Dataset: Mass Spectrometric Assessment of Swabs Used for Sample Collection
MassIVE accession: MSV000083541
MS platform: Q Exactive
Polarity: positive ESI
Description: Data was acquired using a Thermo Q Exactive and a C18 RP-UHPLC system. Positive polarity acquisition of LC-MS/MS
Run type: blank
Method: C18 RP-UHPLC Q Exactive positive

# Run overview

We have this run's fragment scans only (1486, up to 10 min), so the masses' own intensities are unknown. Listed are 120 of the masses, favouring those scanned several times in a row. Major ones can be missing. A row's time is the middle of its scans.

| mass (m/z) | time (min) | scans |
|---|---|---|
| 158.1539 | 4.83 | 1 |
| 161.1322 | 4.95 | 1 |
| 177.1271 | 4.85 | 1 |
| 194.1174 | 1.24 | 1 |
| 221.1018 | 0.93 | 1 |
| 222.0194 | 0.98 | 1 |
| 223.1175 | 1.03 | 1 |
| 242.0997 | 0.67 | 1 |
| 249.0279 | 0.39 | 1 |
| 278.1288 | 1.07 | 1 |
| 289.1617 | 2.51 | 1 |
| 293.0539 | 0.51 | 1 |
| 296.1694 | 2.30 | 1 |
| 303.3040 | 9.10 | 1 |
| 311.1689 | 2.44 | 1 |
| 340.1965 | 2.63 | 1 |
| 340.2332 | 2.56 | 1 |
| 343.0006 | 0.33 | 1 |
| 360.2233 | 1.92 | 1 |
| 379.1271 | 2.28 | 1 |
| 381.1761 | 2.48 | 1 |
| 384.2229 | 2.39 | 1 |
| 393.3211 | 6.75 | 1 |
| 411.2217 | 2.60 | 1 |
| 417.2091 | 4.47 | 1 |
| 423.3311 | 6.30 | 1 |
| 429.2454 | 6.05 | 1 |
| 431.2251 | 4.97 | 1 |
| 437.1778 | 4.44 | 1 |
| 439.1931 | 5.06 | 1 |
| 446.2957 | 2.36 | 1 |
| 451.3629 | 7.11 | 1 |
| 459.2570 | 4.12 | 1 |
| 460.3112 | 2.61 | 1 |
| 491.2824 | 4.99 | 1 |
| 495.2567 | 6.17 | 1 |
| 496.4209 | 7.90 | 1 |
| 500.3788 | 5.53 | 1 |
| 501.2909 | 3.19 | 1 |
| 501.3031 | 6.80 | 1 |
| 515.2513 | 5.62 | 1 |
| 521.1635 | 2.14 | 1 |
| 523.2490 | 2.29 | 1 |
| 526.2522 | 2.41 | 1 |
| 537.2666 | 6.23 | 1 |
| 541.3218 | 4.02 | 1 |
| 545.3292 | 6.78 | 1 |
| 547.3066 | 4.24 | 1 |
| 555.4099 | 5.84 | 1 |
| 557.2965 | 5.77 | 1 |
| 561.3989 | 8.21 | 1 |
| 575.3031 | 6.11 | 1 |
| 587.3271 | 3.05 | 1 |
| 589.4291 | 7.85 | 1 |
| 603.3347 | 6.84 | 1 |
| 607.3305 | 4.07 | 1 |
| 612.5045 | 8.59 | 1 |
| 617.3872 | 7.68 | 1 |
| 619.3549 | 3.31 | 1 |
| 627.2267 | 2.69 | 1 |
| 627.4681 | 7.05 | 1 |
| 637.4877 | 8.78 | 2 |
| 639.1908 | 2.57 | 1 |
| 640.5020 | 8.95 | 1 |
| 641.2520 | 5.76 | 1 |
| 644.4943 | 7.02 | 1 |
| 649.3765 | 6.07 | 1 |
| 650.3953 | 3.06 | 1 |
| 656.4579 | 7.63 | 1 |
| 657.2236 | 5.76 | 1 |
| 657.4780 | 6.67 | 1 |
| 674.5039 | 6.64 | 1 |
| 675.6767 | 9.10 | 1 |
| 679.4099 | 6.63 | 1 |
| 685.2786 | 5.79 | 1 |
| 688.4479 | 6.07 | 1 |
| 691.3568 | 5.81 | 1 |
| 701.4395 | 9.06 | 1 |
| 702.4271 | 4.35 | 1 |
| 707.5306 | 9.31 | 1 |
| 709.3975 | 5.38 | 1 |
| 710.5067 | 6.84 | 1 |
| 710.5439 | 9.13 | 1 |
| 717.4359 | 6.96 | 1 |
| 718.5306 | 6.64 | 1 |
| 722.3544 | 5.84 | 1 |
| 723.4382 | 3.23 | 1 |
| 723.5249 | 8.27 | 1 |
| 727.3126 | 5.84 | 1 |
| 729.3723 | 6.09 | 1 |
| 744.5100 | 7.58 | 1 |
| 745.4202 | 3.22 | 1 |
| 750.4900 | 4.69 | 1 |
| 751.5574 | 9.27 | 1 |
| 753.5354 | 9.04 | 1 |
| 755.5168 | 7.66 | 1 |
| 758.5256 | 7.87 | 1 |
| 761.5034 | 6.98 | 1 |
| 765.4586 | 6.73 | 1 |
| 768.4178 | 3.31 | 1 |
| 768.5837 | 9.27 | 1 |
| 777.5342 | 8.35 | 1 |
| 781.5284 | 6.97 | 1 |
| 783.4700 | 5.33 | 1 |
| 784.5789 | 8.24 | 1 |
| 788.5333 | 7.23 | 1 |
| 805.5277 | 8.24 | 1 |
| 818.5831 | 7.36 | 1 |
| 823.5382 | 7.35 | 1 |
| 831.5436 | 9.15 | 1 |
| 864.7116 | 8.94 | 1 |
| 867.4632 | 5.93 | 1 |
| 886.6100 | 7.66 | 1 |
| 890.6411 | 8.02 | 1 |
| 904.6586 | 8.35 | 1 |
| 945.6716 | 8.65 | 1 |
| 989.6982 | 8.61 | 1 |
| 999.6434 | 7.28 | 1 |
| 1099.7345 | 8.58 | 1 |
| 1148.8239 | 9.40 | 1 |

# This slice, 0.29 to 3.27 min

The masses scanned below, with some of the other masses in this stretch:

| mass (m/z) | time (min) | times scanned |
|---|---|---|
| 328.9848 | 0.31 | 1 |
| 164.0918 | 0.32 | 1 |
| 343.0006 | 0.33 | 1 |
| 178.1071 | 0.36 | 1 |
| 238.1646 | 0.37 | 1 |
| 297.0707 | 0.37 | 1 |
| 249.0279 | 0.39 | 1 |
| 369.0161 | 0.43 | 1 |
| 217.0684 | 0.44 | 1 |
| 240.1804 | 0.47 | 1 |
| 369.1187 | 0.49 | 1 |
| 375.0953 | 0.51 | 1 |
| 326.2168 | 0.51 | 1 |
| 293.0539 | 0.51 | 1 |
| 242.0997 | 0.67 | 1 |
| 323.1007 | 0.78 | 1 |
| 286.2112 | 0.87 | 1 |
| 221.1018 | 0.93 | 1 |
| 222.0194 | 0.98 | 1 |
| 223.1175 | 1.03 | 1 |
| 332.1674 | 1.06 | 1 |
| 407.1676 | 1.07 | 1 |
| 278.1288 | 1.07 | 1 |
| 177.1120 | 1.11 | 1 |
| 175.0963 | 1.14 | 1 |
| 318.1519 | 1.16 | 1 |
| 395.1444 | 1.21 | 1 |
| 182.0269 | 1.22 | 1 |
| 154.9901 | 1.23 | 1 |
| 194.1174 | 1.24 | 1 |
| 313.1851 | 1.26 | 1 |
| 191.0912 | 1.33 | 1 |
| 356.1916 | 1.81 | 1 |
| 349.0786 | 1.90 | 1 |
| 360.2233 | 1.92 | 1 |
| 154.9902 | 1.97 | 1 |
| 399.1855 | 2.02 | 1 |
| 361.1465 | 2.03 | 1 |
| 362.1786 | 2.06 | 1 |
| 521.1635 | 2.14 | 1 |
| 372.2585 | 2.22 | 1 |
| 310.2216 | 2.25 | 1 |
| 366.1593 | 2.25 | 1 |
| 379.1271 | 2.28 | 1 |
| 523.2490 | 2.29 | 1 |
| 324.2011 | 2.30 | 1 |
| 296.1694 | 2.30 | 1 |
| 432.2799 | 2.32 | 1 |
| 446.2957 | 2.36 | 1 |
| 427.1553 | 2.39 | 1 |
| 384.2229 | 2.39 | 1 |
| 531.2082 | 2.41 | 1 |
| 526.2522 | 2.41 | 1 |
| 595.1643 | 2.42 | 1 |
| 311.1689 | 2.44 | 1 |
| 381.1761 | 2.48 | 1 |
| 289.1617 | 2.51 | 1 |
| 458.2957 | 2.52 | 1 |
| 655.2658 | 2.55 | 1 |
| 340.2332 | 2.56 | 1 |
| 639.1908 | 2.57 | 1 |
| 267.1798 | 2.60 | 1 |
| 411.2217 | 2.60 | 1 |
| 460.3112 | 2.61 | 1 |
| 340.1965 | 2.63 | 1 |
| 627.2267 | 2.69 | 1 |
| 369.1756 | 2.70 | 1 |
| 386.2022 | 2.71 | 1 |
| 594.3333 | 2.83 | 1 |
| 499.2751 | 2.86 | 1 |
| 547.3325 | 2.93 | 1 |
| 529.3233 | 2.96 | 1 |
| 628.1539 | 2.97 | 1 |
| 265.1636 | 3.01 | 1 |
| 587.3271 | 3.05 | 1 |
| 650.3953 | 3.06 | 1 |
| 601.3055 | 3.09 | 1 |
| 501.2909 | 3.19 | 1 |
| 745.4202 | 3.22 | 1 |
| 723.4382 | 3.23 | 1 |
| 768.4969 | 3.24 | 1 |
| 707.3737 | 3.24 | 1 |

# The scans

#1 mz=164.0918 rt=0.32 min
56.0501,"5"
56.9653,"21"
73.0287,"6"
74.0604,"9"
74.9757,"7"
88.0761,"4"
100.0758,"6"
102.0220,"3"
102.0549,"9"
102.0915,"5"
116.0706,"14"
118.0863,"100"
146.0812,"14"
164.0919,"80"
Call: Likely formula C6H13NO4 ([M+H]+, ion C6H14NO4+). Estimated probability 1.00. Class: Carboxylic acids and derivatives.
Peaks: 164.0919 precursor; 146.0812 C6H12NO3+; 118.0863 C5H12NO2+; 116.0706 C5H10NO2+; 102.0915 C5H12NO+; 102.0549 C4H8NO2+; 100.0758 C5H10NO+; 74.0604 C3H8NO+; 73.0287 C3H5O2+; 56.0501 C3H6N+

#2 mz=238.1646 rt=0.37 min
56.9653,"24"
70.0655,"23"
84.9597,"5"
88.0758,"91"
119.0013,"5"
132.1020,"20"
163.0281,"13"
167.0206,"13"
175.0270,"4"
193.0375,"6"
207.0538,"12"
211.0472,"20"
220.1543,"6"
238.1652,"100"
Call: Likely formula C10H23NO5 ([M+H]+, ion C10H24NO5+). Estimated probability 0.98.
Ranked candidates for C10H23NO5 [M+H]+: OCCNCCOCCOCCOCCO: 35%; something else: 65%
Peaks: 238.1652 precursor; 220.1543 C10H22NO4+; 132.1020 C6H14NO2+; 88.0758 C4H10NO+; 70.0655 C4H8N+

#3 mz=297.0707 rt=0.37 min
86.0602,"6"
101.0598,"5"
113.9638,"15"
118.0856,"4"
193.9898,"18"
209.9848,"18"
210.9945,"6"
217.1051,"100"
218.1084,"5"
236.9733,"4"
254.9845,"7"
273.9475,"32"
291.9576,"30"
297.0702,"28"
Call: Likely formula C8H19O8P ([M+Na]+, ion C8H19NaO8P+). Estimated probability 0.91. Class: Organic phosphoric acids and derivatives. Another ion of the same compound would help confirm this.
Peaks: 297.0702 precursor; 217.1051 C8H18NaO5+; 101.0598 C5H9O2+

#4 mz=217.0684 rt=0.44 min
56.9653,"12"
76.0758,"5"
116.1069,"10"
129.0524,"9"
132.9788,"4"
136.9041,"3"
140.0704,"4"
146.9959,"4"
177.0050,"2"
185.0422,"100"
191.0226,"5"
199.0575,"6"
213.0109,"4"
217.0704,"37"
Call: Likely formula C7H14O6 ([M+Na]+, ion C7H14NaO6+). Estimated probability 0.94.
Peaks: 217.0704 precursor; 199.0575 C7H12NaO5+; 185.0422 C6H10NaO5+; 129.0524 C4H10NaO3+

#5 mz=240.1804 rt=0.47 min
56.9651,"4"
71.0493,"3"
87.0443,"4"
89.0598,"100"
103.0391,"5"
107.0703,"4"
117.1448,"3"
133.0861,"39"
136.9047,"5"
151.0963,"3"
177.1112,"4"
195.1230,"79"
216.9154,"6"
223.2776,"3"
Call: Likely formula C10H22O5 ([M+NH4]+, ion C10H26NO5+). Estimated probability 0.93. Class: Organooxygen compounds.
Ranked candidates for C10H22O5 [M+NH4]+: 3,6,9,12-Tetraoxatetradecan-1-ol, CCOCCOCCOCCOCCO: 43%; something else: 57%
Peaks: 195.1230 C8H19O5+; 107.0703 C4H11O3+; 103.0391 C4H7O3+; 89.0598 C4H9O2+

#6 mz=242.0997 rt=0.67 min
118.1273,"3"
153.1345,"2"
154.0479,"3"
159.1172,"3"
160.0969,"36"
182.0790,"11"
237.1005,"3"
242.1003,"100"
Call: Tentative composition C9H17NNaO5+. Estimated probability 0.82.
Peaks: 242.1003 precursor; 182.0790 C7H13NNaO3+; 160.0969 C7H14NO3+; 154.0479 C5H9NNaO3+

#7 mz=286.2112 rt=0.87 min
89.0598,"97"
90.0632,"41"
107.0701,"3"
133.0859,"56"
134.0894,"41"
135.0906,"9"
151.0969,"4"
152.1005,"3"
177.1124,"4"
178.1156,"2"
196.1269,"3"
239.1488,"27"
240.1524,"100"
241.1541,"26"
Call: By mass alone: 89.0598 C4H9O2+. Possible markers: 89.0598 (polyethylene glycol unit).

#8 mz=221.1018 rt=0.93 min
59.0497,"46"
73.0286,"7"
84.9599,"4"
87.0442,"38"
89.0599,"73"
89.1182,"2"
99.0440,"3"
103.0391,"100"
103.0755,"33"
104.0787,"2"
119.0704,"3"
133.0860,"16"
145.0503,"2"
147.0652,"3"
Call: Likely formula C9H16O6 ([M+H]+, ion C9H17O6+). Estimated probability 0.76.
Peaks: 103.0755 C5H11O2+; 103.0391 C4H7O3+; 89.0599 C4H9O2+; 87.0442 C4H7O2+; 73.0286 C3H5O2+; 59.0497 C3H7O+

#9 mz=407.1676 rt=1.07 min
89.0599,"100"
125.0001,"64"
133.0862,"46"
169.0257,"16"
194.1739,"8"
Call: Likely formula C14H31O11P ([M+H]+, ion C14H32O11P+). Estimated probability 0.98. Class: Organic phosphoric acids and derivatives.
Ranked candidates for C14H31O11P [M+H]+: O=P(O)(O)OCCOCCOCCOCCOCCOCCOCCO (in silico): 20%; something else: 80%
Peaks: 169.0257 C4H10O5P+; 125.0001 C2H6O4P+; 89.0599 C4H9O2+

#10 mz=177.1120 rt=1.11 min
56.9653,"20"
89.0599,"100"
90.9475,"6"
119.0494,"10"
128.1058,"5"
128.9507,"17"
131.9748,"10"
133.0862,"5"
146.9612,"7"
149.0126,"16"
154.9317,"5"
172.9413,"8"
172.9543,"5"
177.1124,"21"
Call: Ion formula C8H17O4+; adduct and structure open. Estimated probability 0.95.
Peaks: 89.0599 C4H9O2+

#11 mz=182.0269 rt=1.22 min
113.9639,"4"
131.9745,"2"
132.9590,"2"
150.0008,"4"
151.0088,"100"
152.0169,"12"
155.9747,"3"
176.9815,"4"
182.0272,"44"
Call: Ion formula C8H8NO2S+; adduct and structure open. Estimated probability 0.96.
Peaks: 182.0272 precursor; 152.0169 C7H6NOS+; 151.0088 C7H5NOS+•; 150.0008 C7H4NOS+; 113.9639 C3NO2S+

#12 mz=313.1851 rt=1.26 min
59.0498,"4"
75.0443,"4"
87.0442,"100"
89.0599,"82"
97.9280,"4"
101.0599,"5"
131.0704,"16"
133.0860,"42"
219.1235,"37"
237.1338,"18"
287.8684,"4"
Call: Likely formula C13H28O8 ([M+H]+, ion C13H29O8+). Estimated probability 0.97.
Peaks: 237.1338 C10H21O6+; 219.1235 C10H19O5+; 131.0704 C6H11O3+; 101.0599 C5H9O2+; 89.0599 C4H9O2+; 87.0442 C4H7O2+; 59.0498 C3H7O+

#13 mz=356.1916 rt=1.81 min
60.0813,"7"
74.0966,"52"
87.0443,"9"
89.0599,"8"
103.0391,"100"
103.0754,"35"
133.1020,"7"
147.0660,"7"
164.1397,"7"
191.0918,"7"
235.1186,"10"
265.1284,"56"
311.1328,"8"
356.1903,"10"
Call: Ion formula C14H30NO9+; adduct and structure open. Estimated probability 0.95. Class: Carboxylic acids and derivatives.
Peaks: 356.1903 precursor; 311.1328 C12H23O9+; 265.1284 C11H21O7+; 235.1186 C10H19O6+; 191.0918 C8H15O5+; 147.0660 C6H11O4+; 103.0754 C5H11O2+; 103.0391 C4H7O3+; 89.0599 C4H9O2+; 87.0443 C4H7O2+

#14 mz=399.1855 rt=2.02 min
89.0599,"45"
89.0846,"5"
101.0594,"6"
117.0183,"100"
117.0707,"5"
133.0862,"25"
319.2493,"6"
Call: Likely formula C16H30O11 ([M+H]+, ion C16H31O11+). Estimated probability 0.98. Class: Carboxylic acids and derivatives.
Ranked candidates for C16H30O11 [M+H]+: O=C(O)C(=O)OCCOCCOCCOCCOCCOCCOCCO (in silico): 13%; O=C(OCCOCCOCCO)C(=O)OCCOCCOCCOCCO (in silico): 5%; something else: 82%
Peaks: 117.0707 C9H9+; 117.0183 C4H5O4+; 101.0594 C5H9O2+; 89.0599 C4H9O2+

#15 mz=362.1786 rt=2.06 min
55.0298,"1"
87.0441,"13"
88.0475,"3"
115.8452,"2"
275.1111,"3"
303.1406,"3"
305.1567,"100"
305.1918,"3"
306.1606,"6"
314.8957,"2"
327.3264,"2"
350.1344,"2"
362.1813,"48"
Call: Likely formula C14H29NO8 ([M+Na]+, ion C14H29NNaO8+). Estimated probability 0.93. Class: Carboxylic acids and derivatives. Another ion of the same compound would help confirm this.
Peaks: 362.1813 precursor; 305.1567 C12H26NaO7+; 87.0441 C4H7O2+

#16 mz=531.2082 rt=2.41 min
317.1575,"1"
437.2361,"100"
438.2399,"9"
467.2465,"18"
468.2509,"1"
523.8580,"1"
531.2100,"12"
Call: Level 4: C27H35N2O5PS | [M+H]+.
Peaks: 531.2100 precursor; 467.2465 C27H36N2O3P+

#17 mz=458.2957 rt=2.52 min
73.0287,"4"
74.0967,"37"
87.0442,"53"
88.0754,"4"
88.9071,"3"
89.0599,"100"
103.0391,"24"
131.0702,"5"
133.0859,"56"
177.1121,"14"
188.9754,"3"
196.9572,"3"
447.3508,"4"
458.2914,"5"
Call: Ion formula C20H44NO10+; adduct and structure open. Estimated probability 0.98. Class: Organooxygen compounds.
Peaks: 458.2914 precursor; 131.0702 C6H11O3+; 103.0391 C4H7O3+; 89.0599 C4H9O2+; 87.0442 C4H7O2+

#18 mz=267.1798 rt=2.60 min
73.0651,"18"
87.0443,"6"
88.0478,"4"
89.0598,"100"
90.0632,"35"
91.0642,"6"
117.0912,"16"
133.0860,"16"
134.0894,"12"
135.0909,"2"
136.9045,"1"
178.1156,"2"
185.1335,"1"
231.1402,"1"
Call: Likely formula C12H26O6 ([M+H]+, ion C12H27O6+). Estimated probability 0.99. Class: Organooxygen compounds.
Ranked candidates for C12H26O6 [M+H]+: 3,6,9,12,15-Pentaoxaheptadecan-1-ol, CCOCCOCCOCCOCCOCCO: 45%; something else: 55%
Peaks: 117.0912 C6H13O2+; 89.0598 C4H9O2+; 87.0443 C4H7O2+; 73.0651 C4H9O+

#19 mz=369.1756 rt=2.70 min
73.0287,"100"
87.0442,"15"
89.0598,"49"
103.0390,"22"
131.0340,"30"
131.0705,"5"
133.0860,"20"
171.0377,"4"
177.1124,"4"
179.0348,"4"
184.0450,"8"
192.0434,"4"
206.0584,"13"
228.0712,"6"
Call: Ion formula C15H29O10+; adduct and structure open. May be an in-source fragment. Estimated probability 0.95.
Peaks: 131.0705 C6H11O3+; 131.0340 C5H7O4+; 103.0390 C4H7O3+; 89.0598 C4H9O2+; 87.0442 C4H7O2+; 73.0287 C3H5O2+

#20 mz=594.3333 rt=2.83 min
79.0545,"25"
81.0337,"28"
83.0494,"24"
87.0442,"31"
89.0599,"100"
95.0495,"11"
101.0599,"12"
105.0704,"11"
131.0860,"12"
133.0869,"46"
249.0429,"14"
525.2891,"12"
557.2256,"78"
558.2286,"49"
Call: Tentative composition C24H52NO15+. The call may need more than this one scan. Estimated probability 0.68.
Ranked candidates for C24H48O15 [M+NH4]+: OCCOCCOCCOCCOCCOCCOCCOCCOCCOC1OC(CO)C(O)C(O)C1O (in silico): 13%; something else: 87%
Peaks: 131.0860 C10H11+; 105.0704 C8H9+; 101.0599 C5H9O2+; 95.0495 C6H7O+; 89.0599 C4H9O2+; 87.0442 C4H7O2+; 83.0494 C5H7O+; 81.0337 C5H5O+; 79.0545 C6H7+

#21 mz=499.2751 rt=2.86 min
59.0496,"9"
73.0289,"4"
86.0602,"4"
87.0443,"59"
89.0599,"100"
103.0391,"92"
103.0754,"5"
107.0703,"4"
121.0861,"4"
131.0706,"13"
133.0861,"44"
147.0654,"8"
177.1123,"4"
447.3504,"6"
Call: Likely formula C22H42O12 ([M+H]+, ion C22H43O12+). Estimated probability 0.84.
Ranked candidates for C22H42O12 [M+H]+: O=C1COCCOCCOCCOCCOCCOCCOCCOCCOCCOCCO1 (in silico): 15%; CC(C)(C)OC(=O)COCCOCCOCCOCCOCCOCCOCCOCC(=O)O: 7%; something else: 78%
Peaks: 147.0654 C6H11O4+; 131.0706 C6H11O3+; 103.0754 C5H11O2+; 103.0391 C4H7O3+; 89.0599 C4H9O2+; 87.0443 C4H7O2+; 59.0496 C3H7O+

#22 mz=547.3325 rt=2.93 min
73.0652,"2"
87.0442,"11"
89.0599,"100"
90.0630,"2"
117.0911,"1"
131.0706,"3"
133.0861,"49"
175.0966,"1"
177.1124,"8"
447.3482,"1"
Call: [M+H]+ of C24H50O13; probably dodecaethylene glycol, OCCOCCOCCOCCOCCOCCOCCOCCOCCOCCOCCOCCO or a near isomer. Estimated probability 0.82. Class: Organooxygen compounds.
Ranked candidates for C24H50O13 [M+H]+: dodecaethylene glycol, OCCOCCOCCOCCOCCOCCOCCOCCOCCOCCOCCOCCO: 42%; something else: 58%
Peaks: 89.0599 C4H9O2+; 87.0442 C4H7O2+

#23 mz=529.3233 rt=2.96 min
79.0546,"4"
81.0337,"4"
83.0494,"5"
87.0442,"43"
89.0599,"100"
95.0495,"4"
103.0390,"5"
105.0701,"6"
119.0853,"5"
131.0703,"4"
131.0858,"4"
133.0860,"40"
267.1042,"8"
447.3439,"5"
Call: Appears at about the same time as scan 22, and together they fit one molecule, C24H50O13, as [M+H]+ there and [M+H-H2O]+ here. That would make the ion C24H49O12+.
Ranked candidates: dodecaethylene glycol, OCCOCCOCCOCCOCCOCCOCCOCCOCCOCCOCCOCCO as [M+H-H2O]+: 25%; C=COCCOCCOCCOCCOCCOCCOCCOCCOCCOCCOCCO as [M+H]+: 23%; CCOCCOCCOCCOCCOCCOCCOCCOCCOCCOCCC(=O)OC as [M+H]+: 9%; 18-Crown-6, C1COCCOCCOCCOCCOCCO1 as [2M+H]+: 4%; C1COCCOCCOCCOCCOCCOCCOCCOCCOCCOCCOCCO1 as [M+H]+: 3%; something else: 36%
Peaks: 131.0858 C10H11+; 131.0703 C6H11O3+; 119.0853 C9H11+; 105.0701 C8H9+; 103.0390 C4H7O3+; 89.0599 C4H9O2+; 87.0442 C4H7O2+; 83.0494 C5H7O+; 81.0337 C5H5O+

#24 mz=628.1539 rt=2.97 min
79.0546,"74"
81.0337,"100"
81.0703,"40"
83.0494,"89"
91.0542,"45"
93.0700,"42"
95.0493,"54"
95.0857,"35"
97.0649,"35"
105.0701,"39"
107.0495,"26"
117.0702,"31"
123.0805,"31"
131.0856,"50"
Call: By mass alone: 131.0856 C10H11+, 123.0805 C8H11O+, 117.0702 C9H9+, 107.0495 C7H7O+, 105.0701 C8H9+, 97.0649 C6H9O+, 95.0857 C7H11+, 95.0493 C6H7O+, 93.0700 C7H9+, 91.0542 C7H7+, 83.0494 C5H7O+, 81.0703 C6H9+, 81.0337 C5H5O+, 79.0546 C6H7+. Possible markers: 91.0542 (benzyl or tropylium). Formula candidates: C19H34NO22+, score 0.09; C23H34NO17S+, score 0.09.

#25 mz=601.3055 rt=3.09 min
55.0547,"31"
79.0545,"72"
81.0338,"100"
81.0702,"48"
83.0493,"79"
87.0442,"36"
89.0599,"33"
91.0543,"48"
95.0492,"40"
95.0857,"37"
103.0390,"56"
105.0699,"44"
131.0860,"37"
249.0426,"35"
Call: By mass alone: 131.0860 C10H11+, 105.0699 C8H9+, 103.0390 C4H7O3+, 95.0857 C7H11+, 95.0492 C6H7O+, 91.0543 C7H7+, 89.0599 C4H9O2+, 87.0442 C4H7O2+, 83.0493 C5H7O+, 81.0702 C6H9+, 81.0338 C5H5O+, 79.0545 C6H7+, 55.0547 C4H7+. Possible markers: 91.0543 (benzyl or tropylium), 89.0599 (polyethylene glycol unit).

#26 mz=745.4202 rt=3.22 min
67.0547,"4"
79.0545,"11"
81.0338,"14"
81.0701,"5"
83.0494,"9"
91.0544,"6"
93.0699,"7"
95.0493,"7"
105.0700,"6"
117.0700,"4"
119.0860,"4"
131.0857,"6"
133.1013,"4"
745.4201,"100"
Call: [M+Na]+ of C32H66O17, probably HO-PEG16-OH, OCCOCCOCCOCCOCCOCCOCCOCCOCCOCCOCCOCCOCCOCCOCCOCCO. Another ion of the same compound would help confirm this. Estimated probability 0.70.
Peaks: 745.4201 precursor; 131.0857 C10H11+; 119.0860 C9H11+; 117.0700 C9H9+; 105.0700 C8H9+; 95.0493 C6H7O+; 93.0699 C7H9+; 91.0544 C7H7+; 83.0494 C5H7O+; 81.0701 C6H9+; 81.0338 C5H5O+; 79.0545 C6H7+; 67.0547 C5H7+

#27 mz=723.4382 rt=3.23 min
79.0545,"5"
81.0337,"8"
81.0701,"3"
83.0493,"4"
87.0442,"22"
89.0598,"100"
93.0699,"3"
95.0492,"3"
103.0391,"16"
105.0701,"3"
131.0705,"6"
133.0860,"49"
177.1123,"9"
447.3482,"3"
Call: Appears at about the same time as scan 26, and the two masses fit one molecule, C32H66O17, as [M+Na]+ there and [M+H]+ here. So this ion is probably C32H67O17+.
Peaks: 131.0705 C6H11O3+; 103.0391 C4H7O3+; 89.0598 C4H9O2+; 87.0442 C4H7O2+; 83.0493 C5H7O+; 81.0337 C5H5O+; 79.0545 C6H7+

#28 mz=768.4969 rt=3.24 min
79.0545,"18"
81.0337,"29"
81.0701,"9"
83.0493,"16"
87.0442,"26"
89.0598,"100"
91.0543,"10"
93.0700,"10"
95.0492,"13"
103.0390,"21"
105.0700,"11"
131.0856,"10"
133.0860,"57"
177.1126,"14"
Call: Tentative composition C34H74NO17+. This scan alone may not settle the call. Estimated probability 0.77.
Ranked candidates for C34H70O17 [M+NH4]+: CCOCCOCCOCCOCCOCCOCCOCCOCCOCCOCCOCCOCCOCCOCCOCCOCCO (in silico): 10%; something else: 90%
Peaks: 131.0856 C10H11+; 105.0700 C8H9+; 103.0390 C4H7O3+; 95.0492 C6H7O+; 93.0700 C7H9+; 91.0543 C7H7+; 89.0598 C4H9O2+; 87.0442 C4H7O2+; 83.0493 C5H7O+; 81.0701 C6H9+; 81.0337 C5H5O+; 79.0545 C6H7+

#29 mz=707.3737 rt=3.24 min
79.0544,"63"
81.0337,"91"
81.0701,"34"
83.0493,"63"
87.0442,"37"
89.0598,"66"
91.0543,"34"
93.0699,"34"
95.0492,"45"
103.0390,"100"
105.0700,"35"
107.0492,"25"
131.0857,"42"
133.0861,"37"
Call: By mass alone: 131.0857 C10H11+, 107.0492 C7H7O+, 105.0700 C8H9+, 103.0390 C4H7O3+, 95.0492 C6H7O+, 93.0699 C7H9+, 91.0543 C7H7+, 89.0598 C4H9O2+, 87.0442 C4H7O2+, 83.0493 C5H7O+, 81.0701 C6H9+, 81.0337 C5H5O+, 79.0544 C6H7+. Possible markers: 91.0543 (benzyl or tropylium), 89.0598 (polyethylene glycol unit).

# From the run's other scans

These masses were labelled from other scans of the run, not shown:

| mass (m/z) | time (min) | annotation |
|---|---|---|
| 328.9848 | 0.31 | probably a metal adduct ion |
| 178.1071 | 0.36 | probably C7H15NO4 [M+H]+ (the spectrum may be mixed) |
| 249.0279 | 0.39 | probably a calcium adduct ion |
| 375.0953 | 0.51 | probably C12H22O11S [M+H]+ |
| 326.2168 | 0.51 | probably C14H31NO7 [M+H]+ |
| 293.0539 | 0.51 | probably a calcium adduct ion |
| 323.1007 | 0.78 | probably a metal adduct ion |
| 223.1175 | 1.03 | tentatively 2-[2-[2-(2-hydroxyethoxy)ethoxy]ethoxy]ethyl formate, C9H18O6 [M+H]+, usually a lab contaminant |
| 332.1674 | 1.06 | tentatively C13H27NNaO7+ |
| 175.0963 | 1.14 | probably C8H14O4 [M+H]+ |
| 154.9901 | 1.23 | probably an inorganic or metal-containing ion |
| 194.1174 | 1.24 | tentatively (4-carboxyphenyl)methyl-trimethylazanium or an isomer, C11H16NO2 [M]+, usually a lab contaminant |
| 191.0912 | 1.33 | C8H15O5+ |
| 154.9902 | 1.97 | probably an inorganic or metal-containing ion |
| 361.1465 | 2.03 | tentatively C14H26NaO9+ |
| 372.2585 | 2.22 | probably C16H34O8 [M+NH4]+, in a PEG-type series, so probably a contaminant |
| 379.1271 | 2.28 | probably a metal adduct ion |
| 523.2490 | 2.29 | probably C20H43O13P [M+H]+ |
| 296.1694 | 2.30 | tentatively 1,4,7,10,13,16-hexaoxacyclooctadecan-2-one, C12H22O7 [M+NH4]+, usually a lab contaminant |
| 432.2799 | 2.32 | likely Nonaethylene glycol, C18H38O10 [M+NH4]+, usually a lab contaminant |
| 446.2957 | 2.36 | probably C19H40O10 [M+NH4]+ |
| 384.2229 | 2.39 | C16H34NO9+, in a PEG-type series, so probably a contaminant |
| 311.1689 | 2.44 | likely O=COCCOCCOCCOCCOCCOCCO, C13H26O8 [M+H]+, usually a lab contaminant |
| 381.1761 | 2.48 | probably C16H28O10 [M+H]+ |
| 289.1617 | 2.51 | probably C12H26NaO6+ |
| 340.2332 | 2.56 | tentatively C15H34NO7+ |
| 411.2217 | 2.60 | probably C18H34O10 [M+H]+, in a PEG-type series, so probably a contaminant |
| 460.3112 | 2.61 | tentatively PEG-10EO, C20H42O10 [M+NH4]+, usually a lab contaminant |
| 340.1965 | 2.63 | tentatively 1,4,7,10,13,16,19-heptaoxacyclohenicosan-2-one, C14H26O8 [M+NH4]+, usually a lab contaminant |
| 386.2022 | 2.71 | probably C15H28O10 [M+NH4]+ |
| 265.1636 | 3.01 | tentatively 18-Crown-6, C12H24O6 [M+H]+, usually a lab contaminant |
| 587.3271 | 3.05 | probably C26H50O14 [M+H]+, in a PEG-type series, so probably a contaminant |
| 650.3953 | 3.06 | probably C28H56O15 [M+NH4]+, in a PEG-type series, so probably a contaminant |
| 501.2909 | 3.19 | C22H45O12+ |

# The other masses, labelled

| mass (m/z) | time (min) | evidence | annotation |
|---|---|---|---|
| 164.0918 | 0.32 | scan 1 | probably C6H13NO4 [M+H]+ |
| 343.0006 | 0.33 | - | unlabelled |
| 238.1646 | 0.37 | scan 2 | probably C10H23NO5 [M+H]+ |
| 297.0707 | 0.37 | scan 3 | probably C8H19O8P [M+Na]+ |
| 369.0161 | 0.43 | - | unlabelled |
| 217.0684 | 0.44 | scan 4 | probably C7H14O6 [M+Na]+ |
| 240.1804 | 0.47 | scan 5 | probably C10H22O5 [M+NH4]+ |
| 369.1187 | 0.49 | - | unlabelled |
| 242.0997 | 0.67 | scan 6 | tentatively C9H17NNaO5+ |
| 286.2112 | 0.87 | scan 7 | unlabelled |
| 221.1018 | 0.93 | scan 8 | probably C9H16O6 [M+H]+ |
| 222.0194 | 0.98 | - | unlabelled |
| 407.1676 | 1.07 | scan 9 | probably C14H31O11P [M+H]+ |
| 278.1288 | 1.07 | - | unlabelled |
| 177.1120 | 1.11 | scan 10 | C8H17O4+ |
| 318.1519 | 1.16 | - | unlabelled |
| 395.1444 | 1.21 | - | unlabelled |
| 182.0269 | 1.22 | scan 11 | C8H8NO2S+ |
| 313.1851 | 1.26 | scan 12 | probably C13H28O8 [M+H]+ |
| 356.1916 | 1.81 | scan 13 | C14H30NO9+ |
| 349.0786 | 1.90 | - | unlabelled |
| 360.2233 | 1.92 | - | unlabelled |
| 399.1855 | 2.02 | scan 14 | probably C16H30O11 [M+H]+ |
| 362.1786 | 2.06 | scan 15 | probably C14H29NO8 [M+Na]+ |
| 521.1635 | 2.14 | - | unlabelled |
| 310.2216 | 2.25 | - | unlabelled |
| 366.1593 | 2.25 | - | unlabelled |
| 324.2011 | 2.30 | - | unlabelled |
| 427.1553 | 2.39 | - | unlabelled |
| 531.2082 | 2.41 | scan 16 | probably C27H35N2O5PS [M+H]+ |
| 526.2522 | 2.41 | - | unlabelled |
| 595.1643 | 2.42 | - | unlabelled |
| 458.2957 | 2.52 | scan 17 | C20H44NO10+ |
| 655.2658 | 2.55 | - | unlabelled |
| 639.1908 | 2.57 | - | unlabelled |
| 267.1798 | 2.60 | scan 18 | probably C12H26O6 [M+H]+ |
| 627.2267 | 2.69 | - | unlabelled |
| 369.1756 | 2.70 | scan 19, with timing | probably [M+H]+ of the molecule that gives 386.2022 (C15H28O10) |
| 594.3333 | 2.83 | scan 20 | tentatively C24H52NO15+ |
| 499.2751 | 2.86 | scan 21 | probably C22H42O12 [M+H]+, in a PEG-type series, so probably a contaminant |
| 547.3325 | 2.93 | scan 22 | likely dodecaethylene glycol or an isomer, C24H50O13 [M+H]+, usually a lab contaminant |
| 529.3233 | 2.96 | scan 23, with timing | probably [M+H-H2O]+ of the molecule that gives 547.3325 (likely dodecaethylene glycol or an isomer), usually a lab contaminant |
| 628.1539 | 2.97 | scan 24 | unlabelled |
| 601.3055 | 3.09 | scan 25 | unlabelled |
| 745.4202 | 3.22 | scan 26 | likely HO-PEG16-OH, C32H66O17 [M+Na]+, usually a lab contaminant |
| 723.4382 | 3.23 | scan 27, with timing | probably [M+H]+ of the molecule that gives 745.4202 (likely HO-PEG16-OH), usually a lab contaminant |
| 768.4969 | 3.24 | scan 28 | tentatively C34H74NO17+, in a PEG-type series, so probably a contaminant |
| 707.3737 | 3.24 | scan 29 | unlabelled |

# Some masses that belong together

- At 2.71 min, 2 masses probably come from one molecule, C15H28O10: 386.2022 [M+NH4]+ and 369.1756 [M+H]+.
- At 2.93 min, 2 masses probably come from one molecule, likely dodecaethylene glycol or an isomer (C24H50O13), usually a lab contaminant: 547.3325 [M+H]+ and 529.3233 [M+H-H2O]+.
- At 3.22 min, 2 masses probably come from one molecule, likely HO-PEG16-OH (C32H66O17), usually a lab contaminant: 745.4202 [M+Na]+ and 723.4382 [M+H]+.